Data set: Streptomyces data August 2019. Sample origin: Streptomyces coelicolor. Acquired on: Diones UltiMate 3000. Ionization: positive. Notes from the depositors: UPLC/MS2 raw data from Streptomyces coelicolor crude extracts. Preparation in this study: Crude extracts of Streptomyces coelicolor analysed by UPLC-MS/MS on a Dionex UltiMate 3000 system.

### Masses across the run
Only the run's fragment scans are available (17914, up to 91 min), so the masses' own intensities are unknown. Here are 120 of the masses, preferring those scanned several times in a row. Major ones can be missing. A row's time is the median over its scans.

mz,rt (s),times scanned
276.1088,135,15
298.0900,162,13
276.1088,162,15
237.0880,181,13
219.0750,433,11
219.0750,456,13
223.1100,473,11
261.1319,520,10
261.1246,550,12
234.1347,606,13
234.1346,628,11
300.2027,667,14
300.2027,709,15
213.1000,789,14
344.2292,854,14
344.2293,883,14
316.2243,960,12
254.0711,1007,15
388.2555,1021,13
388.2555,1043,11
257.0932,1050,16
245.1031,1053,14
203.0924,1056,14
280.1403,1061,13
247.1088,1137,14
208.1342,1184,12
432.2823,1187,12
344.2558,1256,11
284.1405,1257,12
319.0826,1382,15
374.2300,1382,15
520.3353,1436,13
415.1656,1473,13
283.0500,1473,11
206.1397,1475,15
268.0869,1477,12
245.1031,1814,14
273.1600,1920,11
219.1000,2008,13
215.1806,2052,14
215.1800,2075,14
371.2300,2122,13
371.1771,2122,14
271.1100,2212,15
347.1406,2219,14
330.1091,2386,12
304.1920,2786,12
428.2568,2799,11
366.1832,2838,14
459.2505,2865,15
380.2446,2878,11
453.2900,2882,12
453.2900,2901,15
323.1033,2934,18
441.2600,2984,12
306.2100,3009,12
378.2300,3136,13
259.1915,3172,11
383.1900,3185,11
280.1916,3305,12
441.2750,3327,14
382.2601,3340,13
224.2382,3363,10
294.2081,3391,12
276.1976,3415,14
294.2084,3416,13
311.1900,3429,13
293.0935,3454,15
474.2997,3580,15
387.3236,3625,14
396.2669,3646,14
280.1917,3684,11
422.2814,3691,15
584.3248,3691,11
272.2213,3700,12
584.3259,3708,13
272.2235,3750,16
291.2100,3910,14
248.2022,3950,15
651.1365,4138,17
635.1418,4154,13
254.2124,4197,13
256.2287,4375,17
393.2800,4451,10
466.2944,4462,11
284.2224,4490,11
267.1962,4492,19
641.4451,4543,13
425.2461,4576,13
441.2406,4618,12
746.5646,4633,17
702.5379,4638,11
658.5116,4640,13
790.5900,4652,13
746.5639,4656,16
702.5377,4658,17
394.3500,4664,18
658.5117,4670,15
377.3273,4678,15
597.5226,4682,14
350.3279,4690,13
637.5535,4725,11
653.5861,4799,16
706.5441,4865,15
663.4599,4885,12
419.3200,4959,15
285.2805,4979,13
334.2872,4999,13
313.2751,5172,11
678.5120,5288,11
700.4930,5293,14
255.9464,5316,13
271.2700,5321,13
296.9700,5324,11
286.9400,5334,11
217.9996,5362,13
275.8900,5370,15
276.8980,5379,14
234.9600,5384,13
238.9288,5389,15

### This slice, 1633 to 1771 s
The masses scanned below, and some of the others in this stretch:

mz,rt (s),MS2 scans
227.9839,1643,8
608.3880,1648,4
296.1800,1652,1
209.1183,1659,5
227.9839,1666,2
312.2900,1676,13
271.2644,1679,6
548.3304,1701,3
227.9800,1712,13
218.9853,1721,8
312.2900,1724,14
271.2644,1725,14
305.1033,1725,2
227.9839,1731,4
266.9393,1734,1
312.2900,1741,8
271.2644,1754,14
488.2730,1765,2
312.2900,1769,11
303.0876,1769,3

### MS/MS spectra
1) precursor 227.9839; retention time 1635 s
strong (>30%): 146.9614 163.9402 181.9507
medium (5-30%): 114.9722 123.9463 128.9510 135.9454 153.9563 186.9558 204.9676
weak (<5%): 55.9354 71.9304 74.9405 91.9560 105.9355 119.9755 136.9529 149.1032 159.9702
Likely inorganic or metal-containing ion.

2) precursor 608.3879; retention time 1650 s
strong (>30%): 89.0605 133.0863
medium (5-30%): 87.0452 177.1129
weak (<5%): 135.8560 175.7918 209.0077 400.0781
HO-PEG13-OH, OCCOCCOCCOCCOCCOCCOCCOCCOCCOCCOCCOCCOCCO; C26H54O14, [M+NH4]+. No standard was run.
Assigned peaks:
  177.1129: C8H17O4+
  133.0863: C6H13O3+
  89.0605: C4H9O2+
  87.0452: C4H7O2+
Possible structures for C26H54O14 [M+NH4]+ (probability):
  HO-PEG13-OH, OCCOCCOCCOCCOCCOCCOCCOCCOCCOCCOCCOCCOCCO: 0.97
  not listed: 0.03

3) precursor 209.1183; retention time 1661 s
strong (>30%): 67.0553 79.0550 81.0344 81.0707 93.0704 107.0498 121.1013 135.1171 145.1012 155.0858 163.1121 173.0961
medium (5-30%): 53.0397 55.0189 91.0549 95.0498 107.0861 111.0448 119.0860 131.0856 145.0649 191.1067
The ion is C12H17O3+.
Assigned peaks:
  163.1121: C11H15O+ (CH2O2 lost)
  155.0858: C12H11+ (3 H2O lost)
  145.1012: C11H13+ (CH2O2 + H2O lost)
  145.0649: C10H9O+
  135.1171: C10H15+ (C2H2O3 lost)
  131.0856: C10H11+ (C2H6O3 lost)
  121.1013: C9H13+ (C3H4O3 lost)
  119.0860: C9H11+ (C3H6O3 lost)
  111.0448: C6H7O2+ (C6H10O lost)
  107.0861: C8H11+
  107.0498: C7H7O+
  95.0498: C6H7O+
  93.0704: C7H9+
  91.0549: C7H7+
  81.0707: C6H9+
  81.0344: C5H5O+
  79.0550: C6H7+
  67.0553: C5H7+
  55.0189: C3H3O+
  53.0397: C4H5+

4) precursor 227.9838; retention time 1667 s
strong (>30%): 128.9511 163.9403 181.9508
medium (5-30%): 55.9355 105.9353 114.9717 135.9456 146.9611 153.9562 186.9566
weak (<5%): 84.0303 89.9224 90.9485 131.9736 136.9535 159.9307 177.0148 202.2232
Likely inorganic or metal-containing ion.

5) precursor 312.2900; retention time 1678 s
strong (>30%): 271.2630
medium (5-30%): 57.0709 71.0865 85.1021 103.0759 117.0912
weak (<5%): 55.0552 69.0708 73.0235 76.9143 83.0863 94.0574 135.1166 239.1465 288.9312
Tentative composition C19H38NO2+.

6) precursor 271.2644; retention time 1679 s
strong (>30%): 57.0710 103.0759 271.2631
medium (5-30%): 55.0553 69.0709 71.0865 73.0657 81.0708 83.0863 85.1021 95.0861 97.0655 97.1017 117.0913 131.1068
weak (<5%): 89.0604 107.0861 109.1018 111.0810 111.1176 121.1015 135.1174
Fragments with one fitting formula: 117.0913 C6H13O2+, 103.0759 C5H11O2+, 97.1017 C7H13+, 89.0604 C4H9O2+, 85.1021 C6H13+, 83.0863 C6H11+, 73.0657 C4H9O+, 71.0865 C5H11+.

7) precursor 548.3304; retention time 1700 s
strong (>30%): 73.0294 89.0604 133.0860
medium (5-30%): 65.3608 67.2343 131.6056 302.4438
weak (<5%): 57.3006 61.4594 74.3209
Ion C23H50NO13+, likely [M+NH4]+ of C23H46O13; structure open. Likely class: Carboxylic acids and derivatives.
Assigned peaks:
  133.0860: C6H13O3+
  89.0604: C4H9O2+
  73.0294: C3H5O2+
Possible structures for C23H46O13 [M+NH4]+ (probability):
  O=COCCOCCOCCOCCOCCOCCOCCOCCOCCOCCOCCO (in silico): 0.20
  not listed: 0.80

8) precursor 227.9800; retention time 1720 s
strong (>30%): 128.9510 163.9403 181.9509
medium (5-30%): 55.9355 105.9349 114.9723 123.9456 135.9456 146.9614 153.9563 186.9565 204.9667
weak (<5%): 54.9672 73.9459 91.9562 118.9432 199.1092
Likely inorganic or metal-containing ion.

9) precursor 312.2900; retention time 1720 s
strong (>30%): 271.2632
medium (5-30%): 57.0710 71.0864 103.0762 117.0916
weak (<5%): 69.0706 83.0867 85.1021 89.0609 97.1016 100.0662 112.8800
Tentative composition C19H38NO2+.

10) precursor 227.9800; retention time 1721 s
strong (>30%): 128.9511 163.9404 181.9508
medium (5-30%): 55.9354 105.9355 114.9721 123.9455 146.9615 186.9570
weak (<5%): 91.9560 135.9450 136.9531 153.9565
Likely inorganic or metal-containing ion.

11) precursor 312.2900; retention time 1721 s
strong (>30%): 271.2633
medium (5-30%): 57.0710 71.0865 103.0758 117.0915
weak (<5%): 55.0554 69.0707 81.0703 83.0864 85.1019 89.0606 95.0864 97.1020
Tentative composition C19H38NO2+.

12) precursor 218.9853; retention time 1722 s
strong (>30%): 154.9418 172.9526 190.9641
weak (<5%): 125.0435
Likely inorganic or metal-containing ion.

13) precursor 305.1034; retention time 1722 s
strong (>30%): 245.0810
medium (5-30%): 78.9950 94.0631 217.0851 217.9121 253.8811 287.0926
The ion is C16H17O6+. A better scan would help confirm this.

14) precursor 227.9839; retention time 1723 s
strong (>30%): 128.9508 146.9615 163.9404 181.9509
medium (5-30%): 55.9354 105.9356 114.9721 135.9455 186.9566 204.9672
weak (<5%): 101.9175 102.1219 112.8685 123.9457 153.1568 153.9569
Likely inorganic or metal-containing ion.

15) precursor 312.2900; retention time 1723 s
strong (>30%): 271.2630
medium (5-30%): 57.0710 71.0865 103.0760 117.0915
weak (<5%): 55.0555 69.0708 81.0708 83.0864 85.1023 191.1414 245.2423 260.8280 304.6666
Tentative composition C19H38NO2+. Another ion of the same compound would help confirm this.

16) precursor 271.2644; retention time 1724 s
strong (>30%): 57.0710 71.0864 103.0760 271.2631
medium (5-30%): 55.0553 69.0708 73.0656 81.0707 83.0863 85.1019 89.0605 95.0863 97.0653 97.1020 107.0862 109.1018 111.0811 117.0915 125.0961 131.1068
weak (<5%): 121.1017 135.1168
Fragments with one fitting formula: 117.0915 C6H13O2+, 103.0760 C5H11O2+, 97.1020 C7H13+, 89.0605 C4H9O2+, 85.1019 C6H13+, 83.0863 C6H11+, 73.0656 C4H9O+, 71.0864 C5H11+, 69.0708 C5H9+.

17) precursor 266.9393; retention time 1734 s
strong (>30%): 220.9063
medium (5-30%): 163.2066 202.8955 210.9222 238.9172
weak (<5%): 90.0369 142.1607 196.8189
Likely inorganic or metal-containing ion.

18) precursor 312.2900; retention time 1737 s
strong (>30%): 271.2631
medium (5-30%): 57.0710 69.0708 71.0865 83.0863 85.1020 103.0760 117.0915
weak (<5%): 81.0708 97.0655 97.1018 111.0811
Tentative composition C19H38NO2+.

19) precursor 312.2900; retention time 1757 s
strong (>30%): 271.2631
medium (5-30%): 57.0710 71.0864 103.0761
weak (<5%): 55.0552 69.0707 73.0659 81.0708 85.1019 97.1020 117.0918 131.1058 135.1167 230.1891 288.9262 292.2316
Tentative composition C19H38NO2+.

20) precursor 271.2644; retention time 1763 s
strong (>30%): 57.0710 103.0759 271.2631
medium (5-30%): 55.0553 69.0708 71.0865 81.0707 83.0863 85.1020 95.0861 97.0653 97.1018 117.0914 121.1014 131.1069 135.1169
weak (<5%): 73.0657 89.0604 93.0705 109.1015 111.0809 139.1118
Fragments with one fitting formula: 131.1069 C7H15O2+, 117.0914 C6H13O2+, 103.0759 C5H11O2+, 97.1018 C7H13+, 89.0604 C4H9O2+, 85.1020 C6H13+, 83.0863 C6H11+, 73.0657 C4H9O+, 71.0865 C5H11+, 69.0708 C5H9+.

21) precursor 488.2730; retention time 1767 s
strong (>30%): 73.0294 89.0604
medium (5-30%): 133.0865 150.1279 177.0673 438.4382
Tentative composition C20H42NO12+.
Assigned peaks:
  150.1279: C10H16N+
  133.0865: C6H13O3+
  89.0604: C4H9O2+
  73.0294: C3H5O2+
Possible structures for C20H38O12 [M+NH4]+ (probability):
  O=COCCOCCOCCOCCOCCOCCOCCOCCOCCOC=O (in silico): 0.12
  O=C(O)CCOCCOCCOCCOCCOCCOCCOCCOCCC(=O)O: 0.07
  not listed: 0.81

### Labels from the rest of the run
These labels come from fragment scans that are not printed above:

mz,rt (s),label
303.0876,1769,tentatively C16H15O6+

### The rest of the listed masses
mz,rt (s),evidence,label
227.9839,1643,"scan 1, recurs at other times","probably an inorganic or metal-containing ion (perhaps background, or a peak's tail)"
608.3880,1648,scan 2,"HO-PEG13-OH, C26H54O14 [M+NH4]+, usually a lab contaminant"
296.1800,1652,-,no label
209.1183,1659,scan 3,C12H17O3+
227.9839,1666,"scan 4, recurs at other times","probably an inorganic or metal-containing ion (perhaps background, or a peak's tail)"
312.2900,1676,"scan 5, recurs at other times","tentatively C19H38NO2+ (perhaps background, or a peak's tail)"
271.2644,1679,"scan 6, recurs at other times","no label (perhaps background, or a peak's tail)"
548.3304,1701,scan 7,"probably C23H46O13 [M+NH4]+, in a PEG-type series, so probably a contaminant"
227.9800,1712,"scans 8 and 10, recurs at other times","probably an inorganic or metal-containing ion (perhaps background, or a peak's tail)"
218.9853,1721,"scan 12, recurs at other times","probably an inorganic or metal-containing ion (perhaps background, or a peak's tail)"
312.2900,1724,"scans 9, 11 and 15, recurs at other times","tentatively C19H38NO2+ (perhaps background, or a peak's tail)"
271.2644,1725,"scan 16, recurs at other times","no label (perhaps background, or a peak's tail)"
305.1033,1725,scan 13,probably C16H17O6+
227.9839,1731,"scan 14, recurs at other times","probably an inorganic or metal-containing ion (perhaps background, or a peak's tail)"
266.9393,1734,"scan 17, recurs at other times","probably an inorganic or metal-containing ion (perhaps background, or a peak's tail)"
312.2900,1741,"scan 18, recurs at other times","tentatively C19H38NO2+ (perhaps background, or a peak's tail)"
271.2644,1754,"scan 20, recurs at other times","no label (perhaps background, or a peak's tail)"
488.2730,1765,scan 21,tentatively C20H42NO12+
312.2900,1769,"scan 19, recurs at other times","tentatively C19H38NO2+ (perhaps background, or a peak's tail)"